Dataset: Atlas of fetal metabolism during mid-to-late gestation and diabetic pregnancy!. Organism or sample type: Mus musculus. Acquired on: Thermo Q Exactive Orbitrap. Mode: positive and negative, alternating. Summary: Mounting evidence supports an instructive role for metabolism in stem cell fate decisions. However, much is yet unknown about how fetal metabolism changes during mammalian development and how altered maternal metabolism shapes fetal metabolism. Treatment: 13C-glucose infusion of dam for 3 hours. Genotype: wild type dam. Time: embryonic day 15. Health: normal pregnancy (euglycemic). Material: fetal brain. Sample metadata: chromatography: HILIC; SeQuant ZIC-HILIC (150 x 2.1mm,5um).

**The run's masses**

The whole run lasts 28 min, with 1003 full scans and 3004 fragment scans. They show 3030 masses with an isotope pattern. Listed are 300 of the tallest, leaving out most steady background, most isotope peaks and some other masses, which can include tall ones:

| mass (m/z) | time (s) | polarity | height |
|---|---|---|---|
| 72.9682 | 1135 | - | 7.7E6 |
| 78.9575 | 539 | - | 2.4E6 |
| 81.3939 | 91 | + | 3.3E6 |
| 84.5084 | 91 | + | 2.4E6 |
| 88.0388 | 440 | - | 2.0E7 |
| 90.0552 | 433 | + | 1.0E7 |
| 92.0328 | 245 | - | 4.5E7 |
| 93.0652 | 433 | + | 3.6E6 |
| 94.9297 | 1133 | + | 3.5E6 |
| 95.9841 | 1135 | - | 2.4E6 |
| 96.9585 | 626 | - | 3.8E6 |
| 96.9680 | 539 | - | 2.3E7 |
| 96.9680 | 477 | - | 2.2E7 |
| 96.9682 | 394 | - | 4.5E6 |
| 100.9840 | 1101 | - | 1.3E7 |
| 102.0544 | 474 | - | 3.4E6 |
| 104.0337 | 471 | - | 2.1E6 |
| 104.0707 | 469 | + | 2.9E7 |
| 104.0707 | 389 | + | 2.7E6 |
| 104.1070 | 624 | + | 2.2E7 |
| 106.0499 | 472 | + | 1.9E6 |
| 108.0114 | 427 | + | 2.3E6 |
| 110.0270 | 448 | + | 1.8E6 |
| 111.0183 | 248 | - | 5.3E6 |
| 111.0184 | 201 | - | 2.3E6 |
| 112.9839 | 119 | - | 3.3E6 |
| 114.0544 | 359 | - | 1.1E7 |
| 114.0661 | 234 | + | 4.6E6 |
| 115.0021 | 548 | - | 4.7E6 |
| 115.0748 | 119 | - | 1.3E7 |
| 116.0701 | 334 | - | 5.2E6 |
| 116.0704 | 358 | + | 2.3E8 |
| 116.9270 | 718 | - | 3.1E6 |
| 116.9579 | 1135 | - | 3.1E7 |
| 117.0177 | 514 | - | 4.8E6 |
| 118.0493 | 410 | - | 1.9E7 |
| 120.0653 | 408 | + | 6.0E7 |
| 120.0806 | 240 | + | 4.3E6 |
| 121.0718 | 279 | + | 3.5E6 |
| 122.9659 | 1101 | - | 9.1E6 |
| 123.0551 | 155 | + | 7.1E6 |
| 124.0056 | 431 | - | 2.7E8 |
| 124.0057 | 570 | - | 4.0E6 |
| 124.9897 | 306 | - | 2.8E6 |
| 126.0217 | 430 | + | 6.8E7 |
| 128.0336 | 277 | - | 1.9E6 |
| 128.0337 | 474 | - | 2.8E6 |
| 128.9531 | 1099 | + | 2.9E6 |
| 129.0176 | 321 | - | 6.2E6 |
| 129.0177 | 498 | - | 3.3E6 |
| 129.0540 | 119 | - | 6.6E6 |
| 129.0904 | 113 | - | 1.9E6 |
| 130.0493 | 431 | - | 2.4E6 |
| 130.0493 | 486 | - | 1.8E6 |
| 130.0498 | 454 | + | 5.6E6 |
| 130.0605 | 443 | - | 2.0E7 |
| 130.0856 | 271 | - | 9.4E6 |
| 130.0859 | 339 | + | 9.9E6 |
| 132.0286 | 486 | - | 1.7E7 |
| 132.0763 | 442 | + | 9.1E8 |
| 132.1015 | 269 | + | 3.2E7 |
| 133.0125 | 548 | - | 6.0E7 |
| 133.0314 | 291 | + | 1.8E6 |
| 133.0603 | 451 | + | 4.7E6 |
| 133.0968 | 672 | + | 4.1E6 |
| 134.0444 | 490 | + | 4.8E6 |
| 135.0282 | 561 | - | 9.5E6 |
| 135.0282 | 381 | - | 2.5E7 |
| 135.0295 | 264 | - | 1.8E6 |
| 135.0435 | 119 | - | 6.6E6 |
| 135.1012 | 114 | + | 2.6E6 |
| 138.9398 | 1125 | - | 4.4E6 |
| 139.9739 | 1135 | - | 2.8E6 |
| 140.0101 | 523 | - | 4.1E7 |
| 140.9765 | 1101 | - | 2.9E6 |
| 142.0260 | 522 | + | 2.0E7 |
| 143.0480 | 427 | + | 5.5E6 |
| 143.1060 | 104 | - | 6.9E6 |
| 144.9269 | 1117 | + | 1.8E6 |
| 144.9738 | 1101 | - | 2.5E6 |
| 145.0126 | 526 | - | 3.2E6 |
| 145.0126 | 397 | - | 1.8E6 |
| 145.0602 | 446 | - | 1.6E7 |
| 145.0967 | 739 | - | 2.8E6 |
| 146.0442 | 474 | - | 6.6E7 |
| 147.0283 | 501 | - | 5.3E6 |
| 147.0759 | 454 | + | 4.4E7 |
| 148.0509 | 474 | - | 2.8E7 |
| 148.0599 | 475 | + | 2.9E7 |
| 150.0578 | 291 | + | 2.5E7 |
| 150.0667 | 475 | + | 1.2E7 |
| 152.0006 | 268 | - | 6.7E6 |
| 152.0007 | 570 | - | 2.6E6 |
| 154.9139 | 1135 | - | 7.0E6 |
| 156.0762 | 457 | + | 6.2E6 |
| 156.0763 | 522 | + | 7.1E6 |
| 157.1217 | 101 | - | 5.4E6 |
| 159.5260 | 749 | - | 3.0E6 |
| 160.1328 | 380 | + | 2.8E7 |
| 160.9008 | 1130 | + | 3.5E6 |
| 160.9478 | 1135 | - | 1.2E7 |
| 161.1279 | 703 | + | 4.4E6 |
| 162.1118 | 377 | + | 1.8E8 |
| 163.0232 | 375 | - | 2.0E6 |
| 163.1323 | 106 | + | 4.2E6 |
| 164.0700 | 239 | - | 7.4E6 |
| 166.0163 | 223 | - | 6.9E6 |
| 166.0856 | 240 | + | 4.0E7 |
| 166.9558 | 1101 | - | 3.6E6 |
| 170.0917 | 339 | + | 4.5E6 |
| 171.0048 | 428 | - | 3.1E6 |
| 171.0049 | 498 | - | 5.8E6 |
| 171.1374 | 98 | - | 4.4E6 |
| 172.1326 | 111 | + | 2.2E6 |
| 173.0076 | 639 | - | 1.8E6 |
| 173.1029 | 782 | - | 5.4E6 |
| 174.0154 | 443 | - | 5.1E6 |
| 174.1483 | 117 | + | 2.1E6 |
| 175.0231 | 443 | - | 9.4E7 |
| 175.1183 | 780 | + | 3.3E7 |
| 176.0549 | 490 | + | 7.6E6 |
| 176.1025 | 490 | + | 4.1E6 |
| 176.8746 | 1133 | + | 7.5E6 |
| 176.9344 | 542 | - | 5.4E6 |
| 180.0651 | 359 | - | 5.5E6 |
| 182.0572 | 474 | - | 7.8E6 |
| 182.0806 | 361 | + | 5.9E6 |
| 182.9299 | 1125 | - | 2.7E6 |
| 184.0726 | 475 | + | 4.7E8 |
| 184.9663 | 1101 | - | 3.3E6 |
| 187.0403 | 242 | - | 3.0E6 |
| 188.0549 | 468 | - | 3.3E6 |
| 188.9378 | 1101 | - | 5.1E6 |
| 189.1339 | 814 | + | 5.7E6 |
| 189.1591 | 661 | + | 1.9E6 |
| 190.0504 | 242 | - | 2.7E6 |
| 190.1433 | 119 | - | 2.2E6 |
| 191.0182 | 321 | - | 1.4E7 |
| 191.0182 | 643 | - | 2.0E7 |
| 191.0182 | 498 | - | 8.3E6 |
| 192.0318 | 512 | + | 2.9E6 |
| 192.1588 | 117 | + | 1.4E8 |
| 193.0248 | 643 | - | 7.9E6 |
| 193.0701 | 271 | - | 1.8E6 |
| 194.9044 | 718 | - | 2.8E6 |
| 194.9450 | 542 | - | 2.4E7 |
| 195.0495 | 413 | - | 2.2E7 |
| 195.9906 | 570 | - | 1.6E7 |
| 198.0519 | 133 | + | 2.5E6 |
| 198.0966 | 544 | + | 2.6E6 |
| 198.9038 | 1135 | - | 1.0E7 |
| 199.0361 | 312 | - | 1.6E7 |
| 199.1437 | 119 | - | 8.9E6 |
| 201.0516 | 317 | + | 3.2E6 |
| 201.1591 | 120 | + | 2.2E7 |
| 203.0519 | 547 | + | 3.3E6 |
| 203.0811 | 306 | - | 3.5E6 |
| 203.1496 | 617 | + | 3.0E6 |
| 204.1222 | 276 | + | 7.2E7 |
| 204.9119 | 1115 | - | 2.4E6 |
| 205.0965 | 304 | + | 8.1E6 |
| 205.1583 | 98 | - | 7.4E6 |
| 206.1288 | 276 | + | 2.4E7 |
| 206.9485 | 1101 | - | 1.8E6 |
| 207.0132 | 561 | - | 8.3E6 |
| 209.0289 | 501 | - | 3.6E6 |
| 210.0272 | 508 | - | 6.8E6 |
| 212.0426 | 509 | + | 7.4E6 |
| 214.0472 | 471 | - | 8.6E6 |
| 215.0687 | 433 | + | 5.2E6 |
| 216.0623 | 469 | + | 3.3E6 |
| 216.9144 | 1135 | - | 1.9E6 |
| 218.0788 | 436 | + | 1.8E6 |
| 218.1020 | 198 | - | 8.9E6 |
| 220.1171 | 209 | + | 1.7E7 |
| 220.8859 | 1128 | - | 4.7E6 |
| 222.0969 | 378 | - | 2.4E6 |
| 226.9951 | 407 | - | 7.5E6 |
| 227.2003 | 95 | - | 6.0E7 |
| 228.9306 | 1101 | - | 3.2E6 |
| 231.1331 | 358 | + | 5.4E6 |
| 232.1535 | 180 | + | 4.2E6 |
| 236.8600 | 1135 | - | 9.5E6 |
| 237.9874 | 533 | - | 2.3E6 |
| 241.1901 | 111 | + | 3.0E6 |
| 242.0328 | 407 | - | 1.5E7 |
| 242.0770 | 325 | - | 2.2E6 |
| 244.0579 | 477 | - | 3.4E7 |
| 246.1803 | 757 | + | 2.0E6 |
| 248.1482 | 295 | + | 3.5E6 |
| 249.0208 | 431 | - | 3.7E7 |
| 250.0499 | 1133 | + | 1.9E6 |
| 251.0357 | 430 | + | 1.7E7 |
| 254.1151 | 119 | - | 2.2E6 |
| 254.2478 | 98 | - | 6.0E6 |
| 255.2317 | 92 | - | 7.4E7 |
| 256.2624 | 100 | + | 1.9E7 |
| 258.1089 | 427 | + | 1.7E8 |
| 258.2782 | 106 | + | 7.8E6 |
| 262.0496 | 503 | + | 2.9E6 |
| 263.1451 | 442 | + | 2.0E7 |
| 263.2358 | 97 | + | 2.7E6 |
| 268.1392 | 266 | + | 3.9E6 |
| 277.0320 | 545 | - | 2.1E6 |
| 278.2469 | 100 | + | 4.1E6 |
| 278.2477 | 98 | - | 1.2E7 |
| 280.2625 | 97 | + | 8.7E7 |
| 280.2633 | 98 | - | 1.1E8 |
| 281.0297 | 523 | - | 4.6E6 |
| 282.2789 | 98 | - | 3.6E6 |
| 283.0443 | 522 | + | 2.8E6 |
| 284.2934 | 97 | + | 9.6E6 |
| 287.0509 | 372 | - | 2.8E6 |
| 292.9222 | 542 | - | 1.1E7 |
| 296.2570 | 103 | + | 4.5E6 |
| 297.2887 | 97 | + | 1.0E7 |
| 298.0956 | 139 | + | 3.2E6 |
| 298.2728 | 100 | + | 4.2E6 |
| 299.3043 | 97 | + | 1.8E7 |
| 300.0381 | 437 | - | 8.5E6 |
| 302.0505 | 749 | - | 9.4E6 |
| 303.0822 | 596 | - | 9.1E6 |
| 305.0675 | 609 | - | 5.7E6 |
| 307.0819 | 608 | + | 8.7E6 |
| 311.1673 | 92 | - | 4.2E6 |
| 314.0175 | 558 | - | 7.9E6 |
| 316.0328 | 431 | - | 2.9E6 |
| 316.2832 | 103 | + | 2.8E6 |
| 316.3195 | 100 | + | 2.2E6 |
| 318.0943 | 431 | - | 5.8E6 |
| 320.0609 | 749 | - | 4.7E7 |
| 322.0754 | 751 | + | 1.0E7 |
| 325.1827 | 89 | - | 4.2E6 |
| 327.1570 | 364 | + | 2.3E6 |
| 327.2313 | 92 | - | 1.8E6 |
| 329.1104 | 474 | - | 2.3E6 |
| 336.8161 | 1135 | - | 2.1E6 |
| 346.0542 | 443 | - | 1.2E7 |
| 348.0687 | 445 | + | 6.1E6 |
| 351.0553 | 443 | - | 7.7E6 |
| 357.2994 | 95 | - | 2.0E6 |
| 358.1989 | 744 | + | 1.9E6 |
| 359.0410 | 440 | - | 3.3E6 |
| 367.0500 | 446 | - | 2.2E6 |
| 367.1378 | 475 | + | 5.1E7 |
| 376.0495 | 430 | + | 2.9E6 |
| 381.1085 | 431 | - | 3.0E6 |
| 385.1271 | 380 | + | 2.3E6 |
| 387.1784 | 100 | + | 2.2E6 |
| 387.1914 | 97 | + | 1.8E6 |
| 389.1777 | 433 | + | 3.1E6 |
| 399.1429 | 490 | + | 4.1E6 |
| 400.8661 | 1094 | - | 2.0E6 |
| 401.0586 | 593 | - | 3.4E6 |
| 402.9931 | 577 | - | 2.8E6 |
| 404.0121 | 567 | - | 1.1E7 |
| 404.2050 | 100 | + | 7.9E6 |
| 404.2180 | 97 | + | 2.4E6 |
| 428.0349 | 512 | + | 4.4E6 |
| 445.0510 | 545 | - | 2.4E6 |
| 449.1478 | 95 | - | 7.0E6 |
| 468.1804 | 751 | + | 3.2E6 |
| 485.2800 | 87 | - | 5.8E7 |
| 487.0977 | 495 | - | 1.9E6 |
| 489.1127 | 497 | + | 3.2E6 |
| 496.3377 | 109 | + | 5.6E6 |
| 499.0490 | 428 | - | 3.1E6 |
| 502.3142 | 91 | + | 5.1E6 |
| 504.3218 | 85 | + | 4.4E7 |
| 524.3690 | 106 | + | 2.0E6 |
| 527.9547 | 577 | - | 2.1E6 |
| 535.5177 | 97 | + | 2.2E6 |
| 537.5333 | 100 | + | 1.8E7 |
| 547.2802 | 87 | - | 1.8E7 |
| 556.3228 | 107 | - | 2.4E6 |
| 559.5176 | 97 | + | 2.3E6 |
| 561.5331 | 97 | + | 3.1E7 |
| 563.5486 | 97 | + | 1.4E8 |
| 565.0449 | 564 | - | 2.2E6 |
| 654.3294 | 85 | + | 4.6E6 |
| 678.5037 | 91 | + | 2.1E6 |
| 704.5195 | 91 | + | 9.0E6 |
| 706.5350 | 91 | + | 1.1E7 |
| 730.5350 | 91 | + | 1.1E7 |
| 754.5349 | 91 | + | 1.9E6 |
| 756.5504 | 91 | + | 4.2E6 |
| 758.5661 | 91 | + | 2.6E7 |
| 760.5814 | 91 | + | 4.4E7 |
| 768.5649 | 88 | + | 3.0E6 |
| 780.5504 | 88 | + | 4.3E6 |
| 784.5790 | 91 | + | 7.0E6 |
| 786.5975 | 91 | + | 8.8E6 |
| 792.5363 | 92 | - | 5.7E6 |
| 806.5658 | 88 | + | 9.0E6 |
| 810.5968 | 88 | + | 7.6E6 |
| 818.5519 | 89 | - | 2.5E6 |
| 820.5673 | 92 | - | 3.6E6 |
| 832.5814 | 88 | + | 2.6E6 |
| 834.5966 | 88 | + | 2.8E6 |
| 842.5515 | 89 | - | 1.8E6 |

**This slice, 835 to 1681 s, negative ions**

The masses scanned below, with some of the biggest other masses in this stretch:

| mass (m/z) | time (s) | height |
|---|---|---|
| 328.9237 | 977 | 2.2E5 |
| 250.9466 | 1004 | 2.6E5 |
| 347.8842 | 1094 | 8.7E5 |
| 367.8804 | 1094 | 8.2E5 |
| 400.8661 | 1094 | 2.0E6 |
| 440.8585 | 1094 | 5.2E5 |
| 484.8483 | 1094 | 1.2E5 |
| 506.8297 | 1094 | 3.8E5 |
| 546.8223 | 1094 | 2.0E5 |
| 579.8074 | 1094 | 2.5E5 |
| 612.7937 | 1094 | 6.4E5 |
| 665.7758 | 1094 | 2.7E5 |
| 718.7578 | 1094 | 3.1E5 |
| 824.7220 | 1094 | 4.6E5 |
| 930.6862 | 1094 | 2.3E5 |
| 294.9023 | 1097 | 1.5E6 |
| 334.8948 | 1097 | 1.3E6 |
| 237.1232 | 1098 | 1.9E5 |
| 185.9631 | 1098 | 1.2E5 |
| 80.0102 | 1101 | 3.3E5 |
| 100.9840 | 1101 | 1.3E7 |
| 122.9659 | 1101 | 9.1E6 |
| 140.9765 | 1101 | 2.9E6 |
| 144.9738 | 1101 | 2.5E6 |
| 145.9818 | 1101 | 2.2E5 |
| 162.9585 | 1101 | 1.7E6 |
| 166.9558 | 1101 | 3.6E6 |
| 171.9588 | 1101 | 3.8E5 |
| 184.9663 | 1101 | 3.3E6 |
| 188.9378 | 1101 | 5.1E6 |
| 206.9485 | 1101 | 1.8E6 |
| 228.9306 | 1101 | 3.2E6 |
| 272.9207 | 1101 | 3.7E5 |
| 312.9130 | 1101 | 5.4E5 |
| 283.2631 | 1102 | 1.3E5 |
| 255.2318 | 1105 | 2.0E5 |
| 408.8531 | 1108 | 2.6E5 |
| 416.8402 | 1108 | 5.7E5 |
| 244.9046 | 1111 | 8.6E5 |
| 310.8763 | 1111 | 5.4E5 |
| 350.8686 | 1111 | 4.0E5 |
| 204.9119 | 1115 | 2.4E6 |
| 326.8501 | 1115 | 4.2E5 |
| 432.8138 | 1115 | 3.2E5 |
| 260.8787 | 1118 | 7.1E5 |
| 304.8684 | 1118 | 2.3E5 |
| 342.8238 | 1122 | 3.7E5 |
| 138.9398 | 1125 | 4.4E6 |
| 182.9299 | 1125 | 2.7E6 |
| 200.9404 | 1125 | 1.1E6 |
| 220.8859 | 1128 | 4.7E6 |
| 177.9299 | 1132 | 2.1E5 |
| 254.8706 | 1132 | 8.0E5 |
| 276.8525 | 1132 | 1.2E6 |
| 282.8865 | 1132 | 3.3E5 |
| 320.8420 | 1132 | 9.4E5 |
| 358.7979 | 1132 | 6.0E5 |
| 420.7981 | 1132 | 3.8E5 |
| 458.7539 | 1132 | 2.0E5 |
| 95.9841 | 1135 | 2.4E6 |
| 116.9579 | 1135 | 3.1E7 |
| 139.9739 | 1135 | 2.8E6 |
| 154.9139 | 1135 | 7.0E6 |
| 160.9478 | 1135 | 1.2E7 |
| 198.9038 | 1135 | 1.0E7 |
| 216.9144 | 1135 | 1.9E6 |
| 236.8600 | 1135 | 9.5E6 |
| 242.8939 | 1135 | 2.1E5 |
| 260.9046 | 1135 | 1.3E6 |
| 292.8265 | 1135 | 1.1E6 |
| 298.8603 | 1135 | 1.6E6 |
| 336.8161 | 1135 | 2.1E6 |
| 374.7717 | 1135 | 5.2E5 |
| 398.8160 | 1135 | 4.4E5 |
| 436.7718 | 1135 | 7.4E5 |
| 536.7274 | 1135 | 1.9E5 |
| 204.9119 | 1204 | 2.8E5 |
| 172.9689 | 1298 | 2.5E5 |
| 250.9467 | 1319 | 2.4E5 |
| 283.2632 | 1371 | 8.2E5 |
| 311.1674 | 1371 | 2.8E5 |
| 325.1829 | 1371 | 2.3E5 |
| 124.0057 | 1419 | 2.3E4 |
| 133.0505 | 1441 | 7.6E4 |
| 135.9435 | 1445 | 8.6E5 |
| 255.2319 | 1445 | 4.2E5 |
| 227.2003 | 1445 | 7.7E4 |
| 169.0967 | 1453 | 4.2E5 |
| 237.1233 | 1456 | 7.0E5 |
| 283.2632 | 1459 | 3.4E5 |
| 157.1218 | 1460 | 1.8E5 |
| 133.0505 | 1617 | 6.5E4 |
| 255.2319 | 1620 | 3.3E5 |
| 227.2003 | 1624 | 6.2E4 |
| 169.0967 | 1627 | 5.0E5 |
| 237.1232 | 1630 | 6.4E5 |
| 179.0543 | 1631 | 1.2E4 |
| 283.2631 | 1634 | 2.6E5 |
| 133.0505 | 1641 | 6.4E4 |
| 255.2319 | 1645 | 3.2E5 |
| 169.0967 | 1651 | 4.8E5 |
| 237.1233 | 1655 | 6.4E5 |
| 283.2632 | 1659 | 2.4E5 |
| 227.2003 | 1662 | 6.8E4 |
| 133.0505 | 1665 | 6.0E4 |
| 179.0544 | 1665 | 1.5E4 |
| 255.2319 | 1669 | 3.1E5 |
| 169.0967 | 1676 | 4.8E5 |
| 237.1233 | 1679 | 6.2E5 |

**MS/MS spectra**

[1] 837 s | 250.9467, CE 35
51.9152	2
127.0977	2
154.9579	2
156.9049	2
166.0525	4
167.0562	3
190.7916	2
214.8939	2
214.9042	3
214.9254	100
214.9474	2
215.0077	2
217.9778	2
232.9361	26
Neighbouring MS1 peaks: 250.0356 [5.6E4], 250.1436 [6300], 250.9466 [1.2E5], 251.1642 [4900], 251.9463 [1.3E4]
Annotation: Likely inorganic or metal-containing ion. (p = 0.80)

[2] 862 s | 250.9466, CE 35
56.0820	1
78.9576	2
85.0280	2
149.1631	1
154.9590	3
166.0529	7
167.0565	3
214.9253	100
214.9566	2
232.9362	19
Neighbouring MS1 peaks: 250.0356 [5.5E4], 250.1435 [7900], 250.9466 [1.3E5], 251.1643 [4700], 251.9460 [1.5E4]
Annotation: Likely inorganic or metal-containing ion. (p = 0.80)

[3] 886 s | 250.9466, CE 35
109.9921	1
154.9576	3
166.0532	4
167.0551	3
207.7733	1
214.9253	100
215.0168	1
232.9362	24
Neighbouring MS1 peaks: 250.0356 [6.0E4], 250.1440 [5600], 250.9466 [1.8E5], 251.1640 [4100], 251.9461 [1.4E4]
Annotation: Likely inorganic or metal-containing ion. (p = 0.80)

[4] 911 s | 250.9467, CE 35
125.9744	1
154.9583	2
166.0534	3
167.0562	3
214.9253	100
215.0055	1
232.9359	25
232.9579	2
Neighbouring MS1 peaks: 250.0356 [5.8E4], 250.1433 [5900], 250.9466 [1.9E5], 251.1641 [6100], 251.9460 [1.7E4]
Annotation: Likely inorganic or metal-containing ion. (p = 0.80)

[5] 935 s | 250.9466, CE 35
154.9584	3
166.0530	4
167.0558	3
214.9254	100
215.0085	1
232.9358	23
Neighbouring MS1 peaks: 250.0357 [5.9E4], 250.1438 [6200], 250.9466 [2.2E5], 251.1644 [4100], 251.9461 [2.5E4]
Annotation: Likely inorganic or metal-containing ion. (p = 0.80)

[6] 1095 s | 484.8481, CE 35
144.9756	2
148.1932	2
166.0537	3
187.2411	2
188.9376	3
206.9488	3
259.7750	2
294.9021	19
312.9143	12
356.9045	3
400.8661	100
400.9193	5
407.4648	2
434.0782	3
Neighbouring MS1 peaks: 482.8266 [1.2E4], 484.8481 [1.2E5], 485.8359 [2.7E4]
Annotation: Likely inorganic or metal-containing ion. (p = 0.80)

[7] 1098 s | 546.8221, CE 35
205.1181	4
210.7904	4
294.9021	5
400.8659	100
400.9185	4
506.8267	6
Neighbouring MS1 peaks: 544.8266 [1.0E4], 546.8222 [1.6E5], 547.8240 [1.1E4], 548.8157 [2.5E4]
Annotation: Likely inorganic or metal-containing ion. (p = 0.80)

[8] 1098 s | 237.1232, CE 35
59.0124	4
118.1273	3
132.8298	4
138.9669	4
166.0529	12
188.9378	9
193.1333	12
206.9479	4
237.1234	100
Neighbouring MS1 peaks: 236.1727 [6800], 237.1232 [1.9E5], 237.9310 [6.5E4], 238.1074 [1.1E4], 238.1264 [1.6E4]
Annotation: Ion formula probably C12H17N2O3-. A better scan would help confirm this.

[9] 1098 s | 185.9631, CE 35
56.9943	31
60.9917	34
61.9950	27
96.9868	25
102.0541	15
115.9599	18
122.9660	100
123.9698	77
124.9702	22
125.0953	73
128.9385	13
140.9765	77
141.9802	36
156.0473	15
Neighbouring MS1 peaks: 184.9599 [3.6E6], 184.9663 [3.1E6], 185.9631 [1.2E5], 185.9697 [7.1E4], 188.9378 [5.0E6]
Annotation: Likely inorganic or metal-containing ion. (p = 0.80)

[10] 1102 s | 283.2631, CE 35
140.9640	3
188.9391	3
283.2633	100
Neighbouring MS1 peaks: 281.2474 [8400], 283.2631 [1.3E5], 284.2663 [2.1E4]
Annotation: Ion formula probably C18H35O2-.

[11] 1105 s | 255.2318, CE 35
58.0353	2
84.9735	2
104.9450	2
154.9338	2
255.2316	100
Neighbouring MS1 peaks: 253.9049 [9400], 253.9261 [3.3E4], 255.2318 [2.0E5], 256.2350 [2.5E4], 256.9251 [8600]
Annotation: Composition C16H31O2-; not identified further.

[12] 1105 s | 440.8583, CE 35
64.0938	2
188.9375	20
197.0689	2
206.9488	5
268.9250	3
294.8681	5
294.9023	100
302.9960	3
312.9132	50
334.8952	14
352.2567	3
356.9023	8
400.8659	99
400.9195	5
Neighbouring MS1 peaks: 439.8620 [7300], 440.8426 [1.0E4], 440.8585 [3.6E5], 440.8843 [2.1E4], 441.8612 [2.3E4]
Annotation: Likely inorganic or metal-containing ion. (p = 0.80)

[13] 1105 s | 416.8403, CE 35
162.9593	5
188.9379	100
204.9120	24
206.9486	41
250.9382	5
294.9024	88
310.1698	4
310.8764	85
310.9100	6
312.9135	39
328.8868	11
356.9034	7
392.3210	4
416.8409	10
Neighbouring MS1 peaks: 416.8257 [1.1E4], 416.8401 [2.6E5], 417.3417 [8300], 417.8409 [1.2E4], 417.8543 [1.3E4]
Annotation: Likely inorganic or metal-containing ion. (p = 0.80)

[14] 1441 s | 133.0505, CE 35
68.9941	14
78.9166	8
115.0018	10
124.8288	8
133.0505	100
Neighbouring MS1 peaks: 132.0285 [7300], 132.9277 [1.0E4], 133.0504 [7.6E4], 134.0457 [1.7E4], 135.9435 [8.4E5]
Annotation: Ion formula probably C5H9O4-.

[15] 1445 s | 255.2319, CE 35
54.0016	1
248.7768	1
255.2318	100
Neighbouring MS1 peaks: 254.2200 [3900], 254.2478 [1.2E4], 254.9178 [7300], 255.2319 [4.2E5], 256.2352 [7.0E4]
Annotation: Composition C16H31O2-; not identified further. A better scan would help confirm this.

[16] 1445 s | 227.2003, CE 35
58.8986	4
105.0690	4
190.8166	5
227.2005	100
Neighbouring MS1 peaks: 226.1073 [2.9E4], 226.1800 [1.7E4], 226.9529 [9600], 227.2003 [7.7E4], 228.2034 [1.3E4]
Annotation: Ion formula probably C14H27O2-.

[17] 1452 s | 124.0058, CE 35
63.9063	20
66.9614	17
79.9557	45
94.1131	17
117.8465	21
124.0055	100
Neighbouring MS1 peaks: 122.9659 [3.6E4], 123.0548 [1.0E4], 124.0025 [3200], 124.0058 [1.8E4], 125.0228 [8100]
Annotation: Likely inorganic or metal-containing ion. (p = 0.65)

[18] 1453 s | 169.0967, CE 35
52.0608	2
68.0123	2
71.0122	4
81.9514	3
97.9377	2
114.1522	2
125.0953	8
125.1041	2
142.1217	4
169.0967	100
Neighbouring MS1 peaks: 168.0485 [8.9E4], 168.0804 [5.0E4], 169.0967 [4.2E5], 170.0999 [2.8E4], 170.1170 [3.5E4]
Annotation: Composition C8H13N2O2-; not identified further. A better scan would help confirm this.

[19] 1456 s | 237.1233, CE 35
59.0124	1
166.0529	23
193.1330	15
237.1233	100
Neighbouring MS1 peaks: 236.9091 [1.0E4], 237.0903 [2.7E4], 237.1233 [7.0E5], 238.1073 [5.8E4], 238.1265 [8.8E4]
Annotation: Ion formula probably C12H17N2O3-. A better scan would help confirm this.

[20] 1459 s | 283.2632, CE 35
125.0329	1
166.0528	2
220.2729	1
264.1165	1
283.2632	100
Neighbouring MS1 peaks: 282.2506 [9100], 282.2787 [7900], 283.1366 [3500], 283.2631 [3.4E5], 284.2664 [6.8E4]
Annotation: Composition C18H35O2-; not identified further.

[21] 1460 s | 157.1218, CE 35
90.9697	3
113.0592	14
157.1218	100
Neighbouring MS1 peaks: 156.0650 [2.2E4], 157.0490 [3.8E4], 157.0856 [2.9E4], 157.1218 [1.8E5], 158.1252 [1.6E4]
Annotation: Ion formula probably C9H17O2-. A better scan would help confirm this.

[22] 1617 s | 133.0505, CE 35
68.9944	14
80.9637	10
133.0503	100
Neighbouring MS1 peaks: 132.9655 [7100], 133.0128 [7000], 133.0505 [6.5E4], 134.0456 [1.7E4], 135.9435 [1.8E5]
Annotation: Composition C5H9O4-; not identified further. A better scan would help confirm this.

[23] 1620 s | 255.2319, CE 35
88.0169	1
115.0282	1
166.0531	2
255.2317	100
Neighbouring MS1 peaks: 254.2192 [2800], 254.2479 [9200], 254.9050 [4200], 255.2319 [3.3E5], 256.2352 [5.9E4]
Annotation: Composition C16H31O2-; not identified further.

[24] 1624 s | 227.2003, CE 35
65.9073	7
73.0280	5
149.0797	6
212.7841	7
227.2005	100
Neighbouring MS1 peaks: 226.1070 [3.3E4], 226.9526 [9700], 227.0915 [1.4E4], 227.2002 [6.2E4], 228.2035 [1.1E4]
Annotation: Ion formula probably C14H27O2-.

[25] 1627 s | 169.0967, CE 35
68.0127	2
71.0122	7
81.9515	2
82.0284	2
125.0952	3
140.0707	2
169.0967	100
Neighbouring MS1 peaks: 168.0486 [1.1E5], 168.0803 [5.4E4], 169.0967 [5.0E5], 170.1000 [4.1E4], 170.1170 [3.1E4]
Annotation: Ion formula probably C8H13N2O2-. The call may need more than this one scan.

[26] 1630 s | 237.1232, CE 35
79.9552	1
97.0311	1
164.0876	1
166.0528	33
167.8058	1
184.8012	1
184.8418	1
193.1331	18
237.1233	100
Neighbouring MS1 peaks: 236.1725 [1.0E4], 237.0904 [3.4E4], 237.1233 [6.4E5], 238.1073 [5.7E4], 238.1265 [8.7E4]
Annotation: Ion formula probably C12H17N2O3-. A better scan would help confirm this.

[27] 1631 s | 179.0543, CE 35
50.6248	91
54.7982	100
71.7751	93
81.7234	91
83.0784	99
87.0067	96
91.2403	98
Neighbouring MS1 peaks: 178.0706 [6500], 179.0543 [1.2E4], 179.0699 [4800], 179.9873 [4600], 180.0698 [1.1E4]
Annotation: Ion formula probably C6H11O6-. Another ion of the same compound would help confirm this. Much of the strong signal is not assigned to this ion. The spectrum may be mixed.

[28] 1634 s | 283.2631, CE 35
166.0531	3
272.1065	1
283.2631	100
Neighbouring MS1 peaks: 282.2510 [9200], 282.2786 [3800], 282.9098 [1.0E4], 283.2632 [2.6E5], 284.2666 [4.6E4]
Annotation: Composition C18H35O2-; not identified further. A better scan would help confirm this.

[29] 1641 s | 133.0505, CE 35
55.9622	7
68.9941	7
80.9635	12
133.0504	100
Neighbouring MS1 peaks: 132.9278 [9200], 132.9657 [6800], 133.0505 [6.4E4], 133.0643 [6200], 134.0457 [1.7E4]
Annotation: Ion formula probably C5H9O4-. A better scan would help confirm this.

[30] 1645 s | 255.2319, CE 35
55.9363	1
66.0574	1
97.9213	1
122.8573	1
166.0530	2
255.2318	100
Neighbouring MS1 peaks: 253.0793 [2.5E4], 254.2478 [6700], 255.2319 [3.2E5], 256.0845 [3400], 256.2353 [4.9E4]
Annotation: Composition C16H31O2-; not identified further.

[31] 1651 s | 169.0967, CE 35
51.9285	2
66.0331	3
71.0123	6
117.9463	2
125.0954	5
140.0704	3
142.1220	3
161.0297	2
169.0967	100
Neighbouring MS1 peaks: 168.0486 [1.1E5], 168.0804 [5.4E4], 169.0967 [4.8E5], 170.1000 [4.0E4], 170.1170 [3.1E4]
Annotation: Ion formula probably C8H13N2O2-. The call may need more than this one scan.

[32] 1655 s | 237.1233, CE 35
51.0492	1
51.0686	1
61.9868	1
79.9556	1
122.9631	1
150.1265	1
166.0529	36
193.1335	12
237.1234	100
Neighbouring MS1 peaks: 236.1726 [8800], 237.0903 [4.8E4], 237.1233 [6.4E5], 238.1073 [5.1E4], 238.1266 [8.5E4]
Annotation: Ion formula probably C12H17N2O3-. A better scan would help confirm this.

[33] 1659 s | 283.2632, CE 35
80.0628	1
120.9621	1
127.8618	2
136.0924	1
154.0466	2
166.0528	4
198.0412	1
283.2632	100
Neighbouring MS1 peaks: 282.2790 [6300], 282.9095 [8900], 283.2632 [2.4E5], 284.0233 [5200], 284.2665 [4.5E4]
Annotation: Ion formula probably C18H35O2-.

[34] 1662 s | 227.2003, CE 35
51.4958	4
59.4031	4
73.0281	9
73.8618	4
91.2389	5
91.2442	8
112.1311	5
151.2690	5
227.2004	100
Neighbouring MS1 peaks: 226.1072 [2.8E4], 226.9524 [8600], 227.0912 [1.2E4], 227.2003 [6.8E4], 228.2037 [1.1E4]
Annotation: Ion formula probably C14H27O2-. A better scan would help confirm this.

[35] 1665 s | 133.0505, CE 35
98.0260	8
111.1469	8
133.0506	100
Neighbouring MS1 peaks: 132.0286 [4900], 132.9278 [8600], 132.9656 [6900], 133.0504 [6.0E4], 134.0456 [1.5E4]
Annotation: Ion formula probably C5H9O4-. A better scan would help confirm this.

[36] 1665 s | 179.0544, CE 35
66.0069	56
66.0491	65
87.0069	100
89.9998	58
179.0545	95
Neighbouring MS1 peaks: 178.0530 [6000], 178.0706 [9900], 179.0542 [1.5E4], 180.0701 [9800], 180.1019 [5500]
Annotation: Ion formula probably C6H11O6-. Another ion of the same compound would help confirm this. Much of the strong signal is not assigned to this ion.

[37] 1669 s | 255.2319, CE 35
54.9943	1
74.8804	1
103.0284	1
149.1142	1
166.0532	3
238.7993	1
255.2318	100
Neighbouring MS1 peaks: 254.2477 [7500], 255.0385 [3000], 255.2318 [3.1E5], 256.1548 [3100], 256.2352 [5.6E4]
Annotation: Ion formula probably C16H31O2-.

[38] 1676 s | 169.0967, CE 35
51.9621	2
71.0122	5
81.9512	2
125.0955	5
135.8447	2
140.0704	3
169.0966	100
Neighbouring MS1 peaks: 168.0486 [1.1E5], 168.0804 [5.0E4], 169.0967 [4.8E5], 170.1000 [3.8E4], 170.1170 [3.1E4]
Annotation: Composition C8H13N2O2-; not identified further. A better scan would help confirm this.

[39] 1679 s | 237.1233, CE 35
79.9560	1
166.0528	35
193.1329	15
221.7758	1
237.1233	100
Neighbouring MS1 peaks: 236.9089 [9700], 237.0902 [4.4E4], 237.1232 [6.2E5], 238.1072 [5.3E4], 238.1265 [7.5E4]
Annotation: Ion formula probably C12H17N2O3-. A better scan would help confirm this.

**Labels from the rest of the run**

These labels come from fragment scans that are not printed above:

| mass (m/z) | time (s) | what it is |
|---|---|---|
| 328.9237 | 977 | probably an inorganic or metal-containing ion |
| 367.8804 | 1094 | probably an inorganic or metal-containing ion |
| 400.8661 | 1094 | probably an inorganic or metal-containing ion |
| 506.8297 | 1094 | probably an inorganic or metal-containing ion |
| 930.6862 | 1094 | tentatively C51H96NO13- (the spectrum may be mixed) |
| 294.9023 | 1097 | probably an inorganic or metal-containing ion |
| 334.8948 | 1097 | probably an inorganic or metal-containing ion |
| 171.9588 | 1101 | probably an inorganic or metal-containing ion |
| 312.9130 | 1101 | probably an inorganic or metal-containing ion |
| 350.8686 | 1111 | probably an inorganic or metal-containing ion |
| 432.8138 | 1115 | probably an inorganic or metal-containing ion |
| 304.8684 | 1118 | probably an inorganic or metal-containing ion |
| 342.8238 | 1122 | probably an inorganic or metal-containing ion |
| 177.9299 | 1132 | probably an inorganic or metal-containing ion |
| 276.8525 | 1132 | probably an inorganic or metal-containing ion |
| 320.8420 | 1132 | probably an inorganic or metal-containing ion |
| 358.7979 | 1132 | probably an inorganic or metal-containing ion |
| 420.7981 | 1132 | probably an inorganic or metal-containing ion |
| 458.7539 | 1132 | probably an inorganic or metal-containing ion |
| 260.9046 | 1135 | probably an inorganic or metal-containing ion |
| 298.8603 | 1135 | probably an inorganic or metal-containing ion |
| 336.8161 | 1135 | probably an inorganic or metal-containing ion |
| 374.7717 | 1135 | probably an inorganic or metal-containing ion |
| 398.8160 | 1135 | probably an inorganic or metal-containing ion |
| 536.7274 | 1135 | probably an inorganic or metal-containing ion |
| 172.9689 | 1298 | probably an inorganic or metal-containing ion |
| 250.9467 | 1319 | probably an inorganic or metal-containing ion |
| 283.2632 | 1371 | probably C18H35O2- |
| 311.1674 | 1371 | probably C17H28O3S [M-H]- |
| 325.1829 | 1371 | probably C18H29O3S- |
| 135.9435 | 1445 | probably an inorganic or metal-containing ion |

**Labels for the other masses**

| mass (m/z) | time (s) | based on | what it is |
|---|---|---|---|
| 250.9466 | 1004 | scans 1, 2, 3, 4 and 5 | probably an inorganic or metal-containing ion |
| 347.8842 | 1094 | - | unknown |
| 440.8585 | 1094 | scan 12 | probably an inorganic or metal-containing ion |
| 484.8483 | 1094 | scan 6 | probably an inorganic or metal-containing ion |
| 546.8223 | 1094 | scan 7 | probably an inorganic or metal-containing ion |
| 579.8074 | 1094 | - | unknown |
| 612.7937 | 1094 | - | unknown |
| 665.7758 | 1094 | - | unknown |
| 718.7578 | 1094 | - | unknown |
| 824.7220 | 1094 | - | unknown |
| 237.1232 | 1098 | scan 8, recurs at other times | tentatively C12H17N2O3- (perhaps background, or a peak's tail) |
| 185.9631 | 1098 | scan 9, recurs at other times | probably an inorganic or metal-containing ion (perhaps background, or a peak's tail) |
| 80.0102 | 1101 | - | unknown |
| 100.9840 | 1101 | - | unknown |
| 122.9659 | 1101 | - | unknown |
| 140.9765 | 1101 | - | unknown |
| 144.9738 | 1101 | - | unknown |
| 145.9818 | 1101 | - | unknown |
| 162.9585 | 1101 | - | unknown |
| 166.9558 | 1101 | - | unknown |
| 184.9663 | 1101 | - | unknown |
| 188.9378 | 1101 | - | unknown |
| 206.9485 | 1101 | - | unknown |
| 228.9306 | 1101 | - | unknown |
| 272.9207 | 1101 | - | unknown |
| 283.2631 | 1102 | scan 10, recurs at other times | tentatively C18H35O2- (perhaps background, or a peak's tail) |
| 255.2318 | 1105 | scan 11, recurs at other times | probably C16H31O2- (perhaps background, or a peak's tail) |
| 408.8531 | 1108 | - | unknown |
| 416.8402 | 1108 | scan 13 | probably an inorganic or metal-containing ion |
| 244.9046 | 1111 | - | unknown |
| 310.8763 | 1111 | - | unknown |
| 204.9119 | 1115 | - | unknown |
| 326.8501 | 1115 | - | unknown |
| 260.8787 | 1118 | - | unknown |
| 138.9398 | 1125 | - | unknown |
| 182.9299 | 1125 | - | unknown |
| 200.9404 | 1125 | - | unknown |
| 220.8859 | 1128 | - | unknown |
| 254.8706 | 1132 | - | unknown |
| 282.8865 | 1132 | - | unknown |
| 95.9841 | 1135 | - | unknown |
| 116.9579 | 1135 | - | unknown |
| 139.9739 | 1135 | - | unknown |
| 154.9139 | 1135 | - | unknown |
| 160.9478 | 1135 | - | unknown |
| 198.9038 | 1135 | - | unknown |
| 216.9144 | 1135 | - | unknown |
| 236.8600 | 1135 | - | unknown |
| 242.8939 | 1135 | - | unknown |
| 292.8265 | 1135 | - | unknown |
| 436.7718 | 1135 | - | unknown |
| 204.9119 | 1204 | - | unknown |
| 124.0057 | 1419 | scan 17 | probably an inorganic or metal-containing ion |
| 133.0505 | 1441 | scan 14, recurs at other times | tentatively C5H9O4- (perhaps background, or a peak's tail) |
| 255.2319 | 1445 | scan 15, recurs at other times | probably C16H31O2- (perhaps background, or a peak's tail) |
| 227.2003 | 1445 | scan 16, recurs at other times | tentatively C14H27O2- (perhaps background, or a peak's tail) |
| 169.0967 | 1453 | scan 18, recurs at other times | probably C8H13N2O2- (perhaps background, or a peak's tail) |
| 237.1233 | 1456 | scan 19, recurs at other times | tentatively C12H17N2O3- (perhaps background, or a peak's tail) |
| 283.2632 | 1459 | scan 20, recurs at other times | probably C18H35O2- (perhaps background, or a peak's tail) |
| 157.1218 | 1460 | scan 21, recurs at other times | tentatively C9H17O2- (perhaps background, or a peak's tail) |
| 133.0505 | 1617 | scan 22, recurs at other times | probably C5H9O4- (perhaps background, or a peak's tail) |
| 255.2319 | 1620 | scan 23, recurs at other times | probably C16H31O2- (perhaps background, or a peak's tail) |
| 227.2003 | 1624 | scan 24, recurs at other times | tentatively C14H27O2- (perhaps background, or a peak's tail) |
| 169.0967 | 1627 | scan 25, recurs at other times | tentatively C8H13N2O2- (perhaps background, or a peak's tail) |
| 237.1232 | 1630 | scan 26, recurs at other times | tentatively C12H17N2O3- (perhaps background, or a peak's tail) |
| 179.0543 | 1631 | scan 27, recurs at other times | tentatively C6H11O6- (the spectrum may be mixed) (perhaps background, or a peak's tail) |
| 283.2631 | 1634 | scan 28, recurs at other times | probably C18H35O2- (perhaps background, or a peak's tail) |
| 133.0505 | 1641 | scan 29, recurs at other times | tentatively C5H9O4- (perhaps background, or a peak's tail) |
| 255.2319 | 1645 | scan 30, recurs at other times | probably C16H31O2- (perhaps background, or a peak's tail) |
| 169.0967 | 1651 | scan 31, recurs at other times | tentatively C8H13N2O2- (perhaps background, or a peak's tail) |
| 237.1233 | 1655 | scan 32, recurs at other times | tentatively C12H17N2O3- (perhaps background, or a peak's tail) |
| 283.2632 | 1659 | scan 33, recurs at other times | tentatively C18H35O2- (perhaps background, or a peak's tail) |
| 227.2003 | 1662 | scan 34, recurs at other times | tentatively C14H27O2- (perhaps background, or a peak's tail) |
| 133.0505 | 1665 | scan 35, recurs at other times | tentatively C5H9O4- (perhaps background, or a peak's tail) |
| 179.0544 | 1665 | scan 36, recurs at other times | tentatively C6H11O6- (the spectrum may be mixed) (perhaps background, or a peak's tail) |
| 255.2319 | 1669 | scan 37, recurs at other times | tentatively C16H31O2- (perhaps background, or a peak's tail) |
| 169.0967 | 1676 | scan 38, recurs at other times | probably C8H13N2O2- (perhaps background, or a peak's tail) |
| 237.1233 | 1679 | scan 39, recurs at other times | tentatively C12H17N2O3- (perhaps background, or a peak's tail) |